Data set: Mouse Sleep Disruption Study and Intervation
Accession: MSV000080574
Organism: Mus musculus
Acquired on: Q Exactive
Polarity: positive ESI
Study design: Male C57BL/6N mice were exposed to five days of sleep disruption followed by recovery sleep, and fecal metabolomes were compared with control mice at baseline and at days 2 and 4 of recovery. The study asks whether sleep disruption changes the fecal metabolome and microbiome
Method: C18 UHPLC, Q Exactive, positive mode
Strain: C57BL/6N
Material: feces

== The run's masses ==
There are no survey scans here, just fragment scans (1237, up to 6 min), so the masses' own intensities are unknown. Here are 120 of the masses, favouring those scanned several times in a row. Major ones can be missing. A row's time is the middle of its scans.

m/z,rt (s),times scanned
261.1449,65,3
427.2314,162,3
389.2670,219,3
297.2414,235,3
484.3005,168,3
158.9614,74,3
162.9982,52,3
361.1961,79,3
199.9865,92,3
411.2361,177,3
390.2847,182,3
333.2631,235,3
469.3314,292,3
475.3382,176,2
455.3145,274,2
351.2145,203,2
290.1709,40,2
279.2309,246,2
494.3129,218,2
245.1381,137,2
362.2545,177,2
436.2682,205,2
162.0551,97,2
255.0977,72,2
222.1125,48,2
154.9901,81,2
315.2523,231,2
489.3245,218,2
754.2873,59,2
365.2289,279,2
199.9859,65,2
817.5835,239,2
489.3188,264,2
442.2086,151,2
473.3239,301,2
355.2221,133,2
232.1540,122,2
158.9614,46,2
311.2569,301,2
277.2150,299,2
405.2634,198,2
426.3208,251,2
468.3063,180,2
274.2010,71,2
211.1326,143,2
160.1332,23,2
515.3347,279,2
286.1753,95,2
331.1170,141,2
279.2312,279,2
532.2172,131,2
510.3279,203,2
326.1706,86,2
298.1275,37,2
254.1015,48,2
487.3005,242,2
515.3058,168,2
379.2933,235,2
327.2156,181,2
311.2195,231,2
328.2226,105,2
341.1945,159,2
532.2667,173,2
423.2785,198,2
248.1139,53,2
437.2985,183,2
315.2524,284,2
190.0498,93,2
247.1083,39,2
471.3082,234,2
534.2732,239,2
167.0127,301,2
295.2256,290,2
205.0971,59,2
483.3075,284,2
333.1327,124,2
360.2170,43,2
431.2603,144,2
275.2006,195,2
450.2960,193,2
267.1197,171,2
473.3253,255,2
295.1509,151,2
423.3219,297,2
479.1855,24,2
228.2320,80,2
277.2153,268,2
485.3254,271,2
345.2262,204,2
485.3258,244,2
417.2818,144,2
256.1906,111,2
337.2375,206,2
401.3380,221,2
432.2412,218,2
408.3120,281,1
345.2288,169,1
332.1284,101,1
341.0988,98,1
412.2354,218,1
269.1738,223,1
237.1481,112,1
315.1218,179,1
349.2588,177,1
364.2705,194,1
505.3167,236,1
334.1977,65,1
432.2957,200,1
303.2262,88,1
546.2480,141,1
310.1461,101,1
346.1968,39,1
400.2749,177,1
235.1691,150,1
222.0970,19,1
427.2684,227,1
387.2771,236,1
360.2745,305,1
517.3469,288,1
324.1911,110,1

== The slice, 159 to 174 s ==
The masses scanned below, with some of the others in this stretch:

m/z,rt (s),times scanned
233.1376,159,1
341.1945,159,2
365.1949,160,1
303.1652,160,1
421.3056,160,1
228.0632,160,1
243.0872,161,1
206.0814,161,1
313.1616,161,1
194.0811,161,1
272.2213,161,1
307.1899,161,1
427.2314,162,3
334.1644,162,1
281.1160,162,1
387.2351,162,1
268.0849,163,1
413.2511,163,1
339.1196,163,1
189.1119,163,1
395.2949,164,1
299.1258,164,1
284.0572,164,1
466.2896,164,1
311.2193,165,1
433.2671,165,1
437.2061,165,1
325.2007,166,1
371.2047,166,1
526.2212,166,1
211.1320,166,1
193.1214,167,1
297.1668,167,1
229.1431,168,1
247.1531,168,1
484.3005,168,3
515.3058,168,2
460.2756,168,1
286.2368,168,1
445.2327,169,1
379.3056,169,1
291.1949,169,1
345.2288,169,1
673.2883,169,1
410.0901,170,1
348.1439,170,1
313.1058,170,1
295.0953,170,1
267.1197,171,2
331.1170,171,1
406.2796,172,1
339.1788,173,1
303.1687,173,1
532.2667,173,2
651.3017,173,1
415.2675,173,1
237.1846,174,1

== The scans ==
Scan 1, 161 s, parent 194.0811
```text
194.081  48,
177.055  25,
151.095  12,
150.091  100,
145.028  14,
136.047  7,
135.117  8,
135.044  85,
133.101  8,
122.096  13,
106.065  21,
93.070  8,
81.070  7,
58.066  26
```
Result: Ion formula probably C10H12NO3+. Confidence 0.54.
Peaks:
- 194.081 precursor
- 177.055 C10H9O3+ (NH3 lost)
- 150.091 C9H12NO+ (CO2 lost)
- 145.028 C9H5O2+
- 135.044 C8H7O2+ (C2H5NO lost)
- 122.096 C8H12N+ (C2O3 lost)
- 106.065 C7H8N+ (C3H4O3 lost)
- 93.070 C7H9+
- 81.070 C6H9+
- 58.066 C3H8N+

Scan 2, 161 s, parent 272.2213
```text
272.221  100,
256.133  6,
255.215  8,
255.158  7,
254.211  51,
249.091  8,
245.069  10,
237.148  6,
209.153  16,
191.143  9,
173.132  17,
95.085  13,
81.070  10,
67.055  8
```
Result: Ion C15H30NO3+, likely [M+H]+ of C15H29NO3; structure open. Confidence 0.96.
Peaks:
- 272.221 precursor
- 254.211 C15H28NO2+ (H2O lost)
- 209.153 C13H21O2+
- 191.143 C13H19O+
- 173.132 C13H17+
- 95.085 C7H11+
- 81.070 C6H9+
- 67.055 C5H7+
Chance of each structure for C15H29NO3 [M+H]+:
- COC(=O)CCCCCCCC1CCC(O)C(C)N1 (0.40)
- other (0.60)

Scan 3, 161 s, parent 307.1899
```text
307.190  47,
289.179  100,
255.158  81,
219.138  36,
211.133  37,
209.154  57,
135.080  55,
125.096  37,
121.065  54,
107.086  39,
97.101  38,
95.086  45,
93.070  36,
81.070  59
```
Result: Level 4: C18H27O4+.
Peaks:
- 307.190 precursor
- 289.179 C18H25O3+ (H2O lost)
- 255.158 C14H23O4+ (C4H4 lost)
- 219.138 C14H19O2+ (C4H8O2 lost)
- 211.133 C12H19O3+ (C6H8O lost)
- 209.154 C13H21O2+ (C5H6O2 lost)
- 135.080 C9H11O+
- 125.096 C8H13O+
- 121.065 C8H9O+
- 107.086 C8H11+
- 97.101 C7H13+
- 95.086 C7H11+
- 93.070 C7H9+
- 81.070 C6H9+

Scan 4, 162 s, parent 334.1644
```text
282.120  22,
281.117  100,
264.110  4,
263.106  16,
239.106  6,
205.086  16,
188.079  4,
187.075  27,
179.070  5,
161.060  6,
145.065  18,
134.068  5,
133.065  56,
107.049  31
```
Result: Ion C18H24NO5+, likely [M+NH4]+ of C18H20O5; structure open. Confidence 0.97.
Peaks:
- 281.117 C18H17O3+ (2 H2O + NH3 lost)
- 263.106 C18H15O2+
- 239.106 C16H15O2+
- 205.086 C12H13O3+
- 187.075 C12H11O2+
- 179.070 C10H11O3+
- 161.060 C10H9O2+
- 145.065 C10H9O+
- 133.065 C9H9O+
- 107.049 C7H7O+

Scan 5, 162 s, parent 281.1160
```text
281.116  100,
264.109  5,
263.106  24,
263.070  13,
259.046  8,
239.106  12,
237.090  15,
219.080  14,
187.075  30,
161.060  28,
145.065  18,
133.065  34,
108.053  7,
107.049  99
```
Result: Comes out with scan 4, and together they fit one molecule, C18H20O5, as [M+NH4]+ there and [M+H-2H2O]+ here. That would make the ion C18H17O3+.
Peaks:
- 281.116 precursor
- 263.106 C18H15O2+ (H2O lost)
- 239.106 C16H15O2+ (C2H2O lost)
- 237.090 C16H13O2+ (C2H4O lost)
- 219.080 C16H11O+ (C2H6O2 lost)
- 187.075 C12H11O2+ (C6H6O lost)
- 161.060 C10H9O2+
- 145.065 C10H9O+
- 133.065 C9H9O+
- 107.049 C7H7O+

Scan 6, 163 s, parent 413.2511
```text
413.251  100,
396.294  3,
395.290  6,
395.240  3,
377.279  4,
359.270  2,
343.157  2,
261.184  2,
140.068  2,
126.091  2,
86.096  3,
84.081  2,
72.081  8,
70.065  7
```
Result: Mass differences fit H2O to 395.240. Small ions: 86.096 C5H12N+, 84.081 C5H10N+, 72.081 C4H10N+, 70.065 C4H8N+. Possible markers: 86.096 (leucine or isoleucine immonium), 84.081 (lysine or pipecolate immonium), 70.065 (proline immonium).

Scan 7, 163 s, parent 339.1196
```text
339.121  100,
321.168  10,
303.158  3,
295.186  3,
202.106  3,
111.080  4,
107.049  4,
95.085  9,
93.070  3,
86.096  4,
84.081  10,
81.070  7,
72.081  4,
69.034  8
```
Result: Elutes with scan 4, and together they fit one molecule, C18H20O5, as [M+NH4]+ there and [M+Na]+ here. Without that clue: Small ions: 95.085 C7H11+, 93.070 C7H9+, 86.096 C5H12N+, 84.081 C5H10N+, 81.070 C6H9+, 72.081 C4H10N+. Possible markers: 86.096 (leucine or isoleucine immonium), 84.081 (lysine or pipecolate immonium).

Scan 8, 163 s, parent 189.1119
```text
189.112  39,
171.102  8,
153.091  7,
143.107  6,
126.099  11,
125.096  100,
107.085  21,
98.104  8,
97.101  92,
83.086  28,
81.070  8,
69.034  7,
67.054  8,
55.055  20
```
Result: The ion is C9H17O4+. Confidence 1.00.
Peaks:
- 189.112 precursor
- 171.102 C9H15O3+ (H2O lost)
- 153.091 C9H13O2+ (2 H2O lost)
- 143.107 C8H15O2+ (CH2O2 lost)
- 125.096 C8H13O+ (CH2O2 + H2O lost)
- 107.085 C8H11+
- 97.101 C7H13+ (C2H4O4 lost)
- 83.086 C6H11+
- 81.070 C6H9+
- 69.034 C4H5O+
- 67.054 C5H7+
- 55.055 C4H7+

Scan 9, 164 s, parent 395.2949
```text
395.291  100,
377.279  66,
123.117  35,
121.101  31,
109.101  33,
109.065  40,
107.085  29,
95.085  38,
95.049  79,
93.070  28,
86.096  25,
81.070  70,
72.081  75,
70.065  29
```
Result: Small ions: 123.117 C9H15+, 109.101 C8H13+, 107.085 C8H11+, 95.085 C7H11+, 93.070 C7H9+, 86.096 C5H12N+, 81.070 C6H9+, 72.081 C4H10N+, 70.065 C4H8N+. Possible markers: 86.096 (leucine or isoleucine immonium), 70.065 (proline immonium).

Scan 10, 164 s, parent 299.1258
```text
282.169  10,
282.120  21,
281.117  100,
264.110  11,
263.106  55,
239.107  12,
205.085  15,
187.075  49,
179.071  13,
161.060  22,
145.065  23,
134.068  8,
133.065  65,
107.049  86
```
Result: Comes out with scan 4, and the two masses fit one molecule, C18H20O5, as [M+NH4]+ there and [M+H-H2O]+ here. From this scan alone: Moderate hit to Enterolactone, O=C1OCC(Cc2cccc(O)c2)C1Cc1cccc(O)c1; C18H18O4 as [M+H]+. The formula is firmer than the structure. Belongs to Lignans, neolignans and related compounds > Furanoid lignans.
Peaks:
- 281.117 C18H17O3+ (H2O lost)
- 263.106 C18H15O2+ (2 H2O lost)
- 239.107 C16H15O2+ (C2H4O2 lost)
- 205.085 C12H13O3+ (C6H6O lost)
- 187.075 C12H11O2+
- 179.071 C10H11O3+
- 161.060 C10H9O2+
- 145.065 C10H9O+
- 133.065 C9H9O+
- 107.049 C7H7O+

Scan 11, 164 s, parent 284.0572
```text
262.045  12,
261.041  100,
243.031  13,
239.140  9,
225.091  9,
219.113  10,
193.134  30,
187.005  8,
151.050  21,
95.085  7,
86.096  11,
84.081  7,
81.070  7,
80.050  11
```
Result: Small ions: 95.085 C7H11+, 84.081 C5H10N+, 81.070 C6H9+, 80.050 C5H6N+.

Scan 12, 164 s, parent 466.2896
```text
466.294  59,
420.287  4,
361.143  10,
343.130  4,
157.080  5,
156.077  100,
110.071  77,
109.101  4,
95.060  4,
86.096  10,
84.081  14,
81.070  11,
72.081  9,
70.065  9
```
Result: Ion formula probably C24H40N3O6+. Confidence 0.64.
Peaks:
- 466.294 precursor
- 156.077 C6H10N3O2+
- 110.071 C5H8N3+
- 109.101 C8H13+
- 86.096 C5H12N+
- 84.081 C5H10N+
- 81.070 C6H9+
- 72.081 C4H10N+
- 70.065 C4H8N+

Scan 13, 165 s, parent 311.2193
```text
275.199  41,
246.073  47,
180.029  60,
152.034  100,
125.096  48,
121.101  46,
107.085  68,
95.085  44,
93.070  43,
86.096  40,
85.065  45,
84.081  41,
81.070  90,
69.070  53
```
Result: Mass differences fit 2 H2O to 275.199. Small ions: 107.085 C8H11+, 95.085 C7H11+, 93.070 C7H9+, 86.096 C5H12N+, 84.081 C5H10N+, 81.070 C6H9+, 69.070 C5H9+. Possible markers: 86.096 (leucine or isoleucine immonium), 84.081 (lysine or pipecolate immonium).

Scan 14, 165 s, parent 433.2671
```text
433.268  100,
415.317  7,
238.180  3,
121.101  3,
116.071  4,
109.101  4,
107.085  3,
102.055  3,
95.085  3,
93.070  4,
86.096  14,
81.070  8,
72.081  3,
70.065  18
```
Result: Ion formula probably C24H37N2O5+. This scan alone may not settle the call. Confidence 0.66.
Peaks:
- 433.268 precursor
- 238.180 C14H24NO2+
- 116.071 C5H10NO2+
- 109.101 C8H13+
- 107.085 C8H11+
- 102.055 C4H8NO2+
- 95.085 C7H11+
- 93.070 C7H9+
- 86.096 C5H12N+
- 81.070 C6H9+
- 72.081 C4H10N+
- 70.065 C4H8N+

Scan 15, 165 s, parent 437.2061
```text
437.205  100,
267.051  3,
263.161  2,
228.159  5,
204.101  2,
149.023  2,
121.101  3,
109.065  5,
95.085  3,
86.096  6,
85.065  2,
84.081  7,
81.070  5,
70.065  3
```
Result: Ion formula probably C23H30N2NaO5+. Another ion of the same compound would help confirm this. Confidence 0.57.
Peaks:
- 437.205 precursor
- 228.159 C12H22NO3+
- 204.101 C12H14NO2+
- 149.023 C8H5O3+
- 109.065 C7H9O+
- 95.085 C7H11+
- 86.096 C5H12N+
- 85.065 C5H9O+
- 84.081 C5H10N+
- 81.070 C6H9+
- 70.065 C4H8N+

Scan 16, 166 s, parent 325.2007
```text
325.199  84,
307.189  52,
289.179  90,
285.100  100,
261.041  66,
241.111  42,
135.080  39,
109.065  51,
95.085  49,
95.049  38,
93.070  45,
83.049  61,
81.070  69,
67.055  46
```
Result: Mass differences fit H2O to 307.189, 2 H2O to 289.179. Small ions: 95.085 C7H11+, 93.070 C7H9+, 81.070 C6H9+, 67.055 C5H7+.

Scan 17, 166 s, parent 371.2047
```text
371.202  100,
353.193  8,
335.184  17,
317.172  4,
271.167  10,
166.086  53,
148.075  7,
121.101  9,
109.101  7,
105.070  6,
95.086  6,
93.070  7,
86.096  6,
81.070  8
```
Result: Mass differences fit H2O to 353.193, 2 H2O to 335.184. Small ions: 109.101 C8H13+, 105.070 C8H9+, 95.086 C7H11+, 93.070 C7H9+, 86.096 C5H12N+, 81.070 C6H9+.

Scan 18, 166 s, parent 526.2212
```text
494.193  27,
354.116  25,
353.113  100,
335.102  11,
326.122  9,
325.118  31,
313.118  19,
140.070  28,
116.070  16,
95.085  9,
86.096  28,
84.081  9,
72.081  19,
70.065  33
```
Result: Ion formula probably C27H32N3O8+. Confidence 0.66.
Peaks:
- 494.193 C26H28N3O7+ (CH4O lost)
- 353.113 C19H17N2O5+
- 335.102 C19H15N2O4+
- 325.118 C18H17N2O4+
- 313.118 C17H17N2O4+
- 140.070 C7H10NO2+
- 116.070 C5H10NO2+
- 95.085 C7H11+
- 86.096 C5H12N+
- 84.081 C5H10N+
- 72.081 C4H10N+
- 70.065 C4H8N+

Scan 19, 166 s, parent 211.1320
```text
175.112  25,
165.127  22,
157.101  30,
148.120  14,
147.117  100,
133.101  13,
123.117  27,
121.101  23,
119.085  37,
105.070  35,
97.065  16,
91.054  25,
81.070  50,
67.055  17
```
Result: The ion is C12H19O3+. May be an in-source fragment. Confidence 1.00.
Peaks:
- 175.112 C12H15O+ (2 H2O lost)
- 165.127 C11H17O+ (CH2O2 lost)
- 157.101 C12H13+ (3 H2O lost)
- 147.117 C11H15+ (CH2O2 + H2O lost)
- 123.117 C9H15+ (C3H4O3 lost)
- 119.085 C9H11+ (C3H8O3 lost)
- 105.070 C8H9+
- 97.065 C6H9O+
- 91.054 C7H7+
- 81.070 C6H9+
- 67.055 C5H7+

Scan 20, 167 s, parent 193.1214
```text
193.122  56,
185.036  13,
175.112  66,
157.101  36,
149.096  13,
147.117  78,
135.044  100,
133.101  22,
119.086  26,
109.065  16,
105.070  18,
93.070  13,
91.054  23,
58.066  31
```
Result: The ion is C12H17O2+. Confidence 1.00.
Peaks:
- 193.122 precursor
- 175.112 C12H15O+ (H2O lost)
- 157.101 C12H13+ (2 H2O lost)
- 149.096 C10H13O+ (C2H4O lost)
- 147.117 C11H15+ (CH2O2 lost)
- 135.044 C8H7O2+ (C4H10 lost)
- 119.086 C9H11+ (C3H6O2 lost)
- 109.065 C7H9O+ (C5H8O lost)
- 105.070 C8H9+ (C4H8O2 lost)
- 93.070 C7H9+
- 91.054 C7H7+

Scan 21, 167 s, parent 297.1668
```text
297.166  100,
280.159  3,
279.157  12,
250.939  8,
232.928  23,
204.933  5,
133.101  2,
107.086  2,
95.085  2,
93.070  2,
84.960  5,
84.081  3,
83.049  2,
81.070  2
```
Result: Mass differences fit H2O to 279.157. Small ions: 107.086 C8H11+, 93.070 C7H9+, 84.081 C5H10N+, 81.070 C6H9+.

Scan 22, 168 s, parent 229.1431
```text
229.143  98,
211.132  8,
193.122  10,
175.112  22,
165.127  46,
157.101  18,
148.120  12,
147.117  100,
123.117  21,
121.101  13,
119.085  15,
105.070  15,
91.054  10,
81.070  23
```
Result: C12H20O4, [M+H]+: FA 12:2;O2 or an isomer (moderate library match). Compound class: fatty acid.
Peaks:
- 229.143 precursor
- 193.122 C12H17O2+ (2 H2O lost)
- 175.112 C12H15O+ (3 H2O lost)
- 165.127 C11H17O+ (CH2O2 + H2O lost)
- 157.101 C12H13+
- 147.117 C11H15+
- 123.117 C9H15+
- 119.085 C9H11+
- 105.070 C8H9+
- 91.054 C7H7+
- 81.070 C6H9+

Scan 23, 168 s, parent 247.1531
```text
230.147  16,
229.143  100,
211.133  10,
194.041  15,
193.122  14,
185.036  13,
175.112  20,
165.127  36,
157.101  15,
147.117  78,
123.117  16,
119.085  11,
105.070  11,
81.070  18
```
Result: Ion C12H23O5+, likely [M+H]+ of C12H22O5; structure open. Confidence 0.98.
Peaks:
- 229.143 C12H21O4+ (H2O lost)
- 211.133 C12H19O3+ (2 H2O lost)
- 193.122 C12H17O2+ (3 H2O lost)
- 175.112 C12H15O+
- 165.127 C11H17O+
- 157.101 C12H13+
- 147.117 C11H15+
- 123.117 C9H15+
- 119.085 C9H11+
- 105.070 C8H9+
- 81.070 C6H9+

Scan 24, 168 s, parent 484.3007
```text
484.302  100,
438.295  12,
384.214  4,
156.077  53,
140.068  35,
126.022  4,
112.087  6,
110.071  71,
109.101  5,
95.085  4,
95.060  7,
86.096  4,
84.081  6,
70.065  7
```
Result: Ion formula probably C24H42N3O7+. This scan alone may not settle the call. Confidence 0.71.
Peaks:
- 484.302 precursor
- 438.295 C23H40N3O5+ (CH2O2 lost)
- 156.077 C6H10N3O2+
- 112.087 C5H10N3+
- 110.071 C5H8N3+
- 109.101 C8H13+
- 95.085 C7H11+
- 95.060 C5H7N2+
- 86.096 C5H12N+
- 84.081 C5H10N+
- 70.065 C4H8N+

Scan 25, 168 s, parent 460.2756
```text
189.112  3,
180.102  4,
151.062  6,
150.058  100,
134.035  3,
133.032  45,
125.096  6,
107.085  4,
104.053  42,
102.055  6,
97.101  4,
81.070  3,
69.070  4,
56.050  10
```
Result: Ion formula probably C23H42NO6S+. Confidence 0.76. Likely class: Carboxylic acids and derivatives.
Peaks:
- 180.102 C10H14NO2+
- 150.058 C5H12NO2S+
- 133.032 C5H9O2S+
- 125.096 C8H13O+
- 107.085 C8H11+
- 104.053 C4H10NS+
- 102.055 C4H8NO2+
- 97.101 C7H13+
- 56.050 C3H6N+

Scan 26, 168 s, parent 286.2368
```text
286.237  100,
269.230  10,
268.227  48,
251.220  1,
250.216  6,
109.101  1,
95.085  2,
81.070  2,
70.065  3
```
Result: Ion C16H32NO3+, likely [M+H]+ of C16H31NO3; structure open. Confidence 0.97.
Peaks:
- 286.237 precursor
- 268.227 C16H30NO2+ (H2O lost)
- 250.216 C16H28NO+ (2 H2O lost)
- 95.085 C7H11+
- 70.065 C4H8N+
Chance of each structure for C16H31NO3 [M+H]+:
- CC1NC(CCCCCCCCCC(=O)O)CCC1O (in silico) (0.14)
- other (0.86)

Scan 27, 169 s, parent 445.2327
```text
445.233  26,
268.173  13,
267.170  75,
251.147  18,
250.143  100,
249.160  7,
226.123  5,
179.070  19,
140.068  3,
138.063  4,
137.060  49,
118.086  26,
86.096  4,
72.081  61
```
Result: Tentatively JBIR-94, COc1cc(CCC(=O)NCCCCNC(=O)CCc2ccc(O)c(OC)c2)ccc1O (C24H32N2O6, [M+H]+). Confidence 0.69. Likely class: Phenols.
Peaks:
- 445.233 precursor
- 267.170 C14H23N2O3+
- 250.143 C14H20NO3+
- 249.160 C14H21N2O2+
- 226.123 C15H16NO+
- 179.070 C10H11O3+
- 137.060 C8H9O2+
- 118.086 C5H12NO2+
- 86.096 C5H12N+
- 72.081 C4H10N+
Chance of each structure for C24H32N2O6 [M+H]+:
- JBIR-94, COc1cc(CCC(=O)NCCCCNC(=O)CCc2ccc(O)c(OC)c2)ccc1O (0.69)
- other (0.31)

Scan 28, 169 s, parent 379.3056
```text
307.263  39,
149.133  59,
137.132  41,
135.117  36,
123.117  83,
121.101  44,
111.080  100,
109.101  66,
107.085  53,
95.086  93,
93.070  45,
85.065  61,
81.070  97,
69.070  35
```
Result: Small ions: 149.133 C11H17+, 137.132 C10H17+, 135.117 C10H15+, 123.117 C9H15+, 109.101 C8H13+, 107.085 C8H11+, 95.086 C7H11+, 93.070 C7H9+, 81.070 C6H9+, 69.070 C5H9+.

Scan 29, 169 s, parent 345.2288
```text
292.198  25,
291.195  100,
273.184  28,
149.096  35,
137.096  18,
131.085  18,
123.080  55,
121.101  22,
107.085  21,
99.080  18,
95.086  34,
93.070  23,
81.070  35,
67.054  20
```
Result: Ion formula probably C18H33O6+. Another ion of the same compound would help confirm this. Confidence 0.81.
Peaks:
- 291.195 C18H27O3+ (3 H2O lost)
- 273.184 C18H25O2+
- 149.096 C10H13O+
- 137.096 C9H13O+
- 131.085 C10H11+
- 123.080 C8H11O+
- 107.085 C8H11+
- 99.080 C6H11O+
- 95.086 C7H11+
- 93.070 C7H9+
- 81.070 C6H9+
- 67.054 C5H7+

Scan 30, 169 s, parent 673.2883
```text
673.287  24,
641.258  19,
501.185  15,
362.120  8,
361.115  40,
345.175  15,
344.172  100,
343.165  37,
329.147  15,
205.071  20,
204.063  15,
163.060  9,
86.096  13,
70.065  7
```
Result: Ion formula probably C34H42N4NaO9+. This scan alone may not settle the call. Confidence 0.61.
Peaks:
- 673.287 precursor
- 641.258 C33H38N4NaO8+ (CH4O lost)
- 86.096 C5H12N+
- 70.065 C4H8N+

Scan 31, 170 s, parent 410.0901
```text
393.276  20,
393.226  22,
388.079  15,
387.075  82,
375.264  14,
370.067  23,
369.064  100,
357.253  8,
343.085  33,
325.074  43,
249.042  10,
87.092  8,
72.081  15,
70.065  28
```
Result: Small ions: 87.092 C4H11N2+, 72.081 C4H10N+, 70.065 C4H8N+. Possible markers: 70.065 (proline immonium).

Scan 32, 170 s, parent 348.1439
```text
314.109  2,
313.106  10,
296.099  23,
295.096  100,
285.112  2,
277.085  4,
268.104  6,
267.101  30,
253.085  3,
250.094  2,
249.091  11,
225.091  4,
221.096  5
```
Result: Ion C18H22NO6+, likely [M+NH4]+ of C18H18O6; structure open. Confidence 0.96.
Peaks:
- 313.106 C18H17O5+ (H2O + NH3 lost)
- 295.096 C18H15O4+ (2 H2O + NH3 lost)
- 267.101 C17H15O3+
- 249.091 C17H13O2+
- 221.096 C16H13O+
Chance of each structure for C18H18O6 [M+NH4]+:
- O=C(O)CCc1ccc(O)c(-c2cc(CCC(=O)O)ccc2O)c1 (0.09)
- 2,2-bis(3-hydroxyphenyl)hexanedioic acid, O=C(O)CCCC(C(=O)O)(c1cccc(O)c1)c1cccc(O)c1 (0.04)
- O=C(O)CCc1cccc(O)c1-c1c(O)cccc1CCC(=O)O (in silico) (0.03)
- other (0.84)

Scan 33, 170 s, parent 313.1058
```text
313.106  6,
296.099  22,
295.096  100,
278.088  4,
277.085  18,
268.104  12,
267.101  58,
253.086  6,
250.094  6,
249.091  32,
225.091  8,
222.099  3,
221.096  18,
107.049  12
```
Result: Comes out with scan 32, and the two masses fit one molecule, C18H18O6, as [M+NH4]+ there and [M+H-H2O]+ here. That would make the ion C18H17O5+.
Peaks:
- 313.106 precursor
- 295.096 C18H15O4+ (H2O lost)
- 277.085 C18H13O3+ (2 H2O lost)
- 267.101 C17H15O3+ (CH2O2 lost)
- 253.086 C16H13O3+ (C2H4O2 lost)
- 249.091 C17H13O2+ (CH2O2 + H2O lost)
- 225.091 C15H13O2+ (C3H4O3 lost)
- 221.096 C16H13O+ (C2H4O4 lost)
- 107.049 C7H7O+

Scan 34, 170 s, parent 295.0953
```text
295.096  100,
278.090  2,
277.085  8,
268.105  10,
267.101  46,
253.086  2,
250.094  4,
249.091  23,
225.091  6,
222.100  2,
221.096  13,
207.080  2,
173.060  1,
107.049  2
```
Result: Comes out with scan 32, and together they fit one molecule, C18H18O6, as [M+NH4]+ there and [M+H-2H2O]+ here. So this ion is probably C18H15O4+.
Peaks:
- 295.096 precursor
- 277.085 C18H13O3+ (H2O lost)
- 267.101 C17H15O3+ (CO lost)
- 253.086 C16H13O3+ (C2H2O lost)
- 249.091 C17H13O2+ (CH2O2 lost)
- 225.091 C15H13O2+ (C3H2O2 lost)
- 221.096 C16H13O+ (C2H2O3 lost)
- 107.049 C7H7O+

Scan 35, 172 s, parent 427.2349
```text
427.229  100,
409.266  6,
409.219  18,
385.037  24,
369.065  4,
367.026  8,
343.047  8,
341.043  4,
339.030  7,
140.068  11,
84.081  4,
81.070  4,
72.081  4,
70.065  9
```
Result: Small ions: 84.081 C5H10N+, 81.070 C6H9+, 72.081 C4H10N+, 70.065 C4H8N+. Possible markers: 70.065 (proline immonium).

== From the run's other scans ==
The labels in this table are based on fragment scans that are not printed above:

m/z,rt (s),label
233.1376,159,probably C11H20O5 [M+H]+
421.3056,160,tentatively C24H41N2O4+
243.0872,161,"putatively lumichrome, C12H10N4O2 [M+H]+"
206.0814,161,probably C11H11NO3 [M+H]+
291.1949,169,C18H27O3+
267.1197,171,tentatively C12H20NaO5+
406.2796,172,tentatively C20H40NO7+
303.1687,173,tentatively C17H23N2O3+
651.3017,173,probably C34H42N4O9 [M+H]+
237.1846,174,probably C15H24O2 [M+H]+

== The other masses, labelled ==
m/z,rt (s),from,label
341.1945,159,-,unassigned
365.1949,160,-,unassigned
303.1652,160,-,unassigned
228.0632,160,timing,probably [M+Na]+ of the molecule that gives 206.0814 (C11H11NO3)
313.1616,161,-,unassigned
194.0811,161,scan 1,tentatively C10H12NO3+
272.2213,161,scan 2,probably C15H29NO3 [M+H]+
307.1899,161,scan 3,C18H27O4+
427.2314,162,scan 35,unassigned
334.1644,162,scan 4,probably C18H20O5 [M+NH4]+
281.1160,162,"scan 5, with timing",probably [M+H-H2O]+ of the molecule that gives 299.1258 (tentatively Enterolactone or an isomer)
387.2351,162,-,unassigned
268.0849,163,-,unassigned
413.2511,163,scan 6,unassigned
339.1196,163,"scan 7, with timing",probably [M+Na]+ of the molecule that gives 334.1644 (C18H20O5)
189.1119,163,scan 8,C9H17O4+
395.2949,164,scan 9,unassigned
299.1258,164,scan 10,"tentatively Enterolactone or an isomer, C18H18O4 [M+H]+"
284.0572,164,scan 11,unassigned
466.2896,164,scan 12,tentatively C24H40N3O6+
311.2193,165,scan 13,unassigned
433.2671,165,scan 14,tentatively C24H37N2O5+
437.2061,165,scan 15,tentatively C23H30N2NaO5+
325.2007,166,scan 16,unassigned
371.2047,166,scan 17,unassigned
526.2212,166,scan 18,tentatively C27H32N3O8+
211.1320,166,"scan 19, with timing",probably [M+H-H2O]+ of the molecule that gives 229.1431 (tentatively FA 12:2;O2 or an isomer)
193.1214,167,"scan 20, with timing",probably [M+H-2H2O]+ of the molecule that gives 229.1431 (tentatively FA 12:2;O2 or an isomer)
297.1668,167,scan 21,unassigned
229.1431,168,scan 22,"tentatively FA 12:2;O2 or an isomer, C12H20O4 [M+H]+"
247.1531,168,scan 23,probably C12H22O5 [M+H]+
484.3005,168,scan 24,tentatively C24H42N3O7+
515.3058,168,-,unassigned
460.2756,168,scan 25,tentatively C23H42NO6S+
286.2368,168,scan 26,probably C16H31NO3 [M+H]+
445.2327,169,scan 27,"tentatively JBIR-94, C24H32N2O6 [M+H]+"
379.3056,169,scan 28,unassigned
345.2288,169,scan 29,tentatively C18H33O6+
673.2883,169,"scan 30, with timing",probably [M+Na]+ of the molecule that gives 651.3017 (C34H42N4O9)
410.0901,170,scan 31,unassigned
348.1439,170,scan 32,probably C18H18O6 [M+NH4]+
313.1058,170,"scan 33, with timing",probably [M+H-H2O]+ of the molecule that gives 348.1439 (C18H18O6)
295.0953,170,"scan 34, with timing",probably [M+H-2H2O]+ of the molecule that gives 348.1439 (C18H18O6)
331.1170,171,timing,probably [M+H]+ of the molecule that gives 348.1439 (C18H18O6)
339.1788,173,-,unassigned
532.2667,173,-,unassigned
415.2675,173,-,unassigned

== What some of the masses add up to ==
- At 161 s, 2 masses probably come from one molecule, C11H11NO3: 206.0814 [M+H]+ and 228.0632 [M+Na]+.
- At 162 s, 2 masses probably come from one molecule, C18H20O5: 334.1644 [M+NH4]+ and 339.1196 [M+Na]+.
- At 164 s, 2 masses probably come from one molecule, tentatively Enterolactone or an isomer (C18H18O4): 299.1258 [M+H]+ and 281.1160 [M+H-H2O]+.
- At 168 s, 3 masses probably come from one molecule, tentatively FA 12:2;O2 or an isomer (C12H20O4): 229.1431 [M+H]+, 211.1320 [M+H-H2O]+ and 193.1214 [M+H-2H2O]+.
- At 170 s, 4 masses probably come from one molecule, C18H18O6: 348.1439 [M+NH4]+, 331.1170 [M+H]+, 313.1058 [M+H-H2O]+ and 295.0953 [M+H-2H2O]+.
- At 173 s, 2 masses probably come from one molecule, C34H42N4O9: 651.3017 [M+H]+ and 673.2883 [M+Na]+.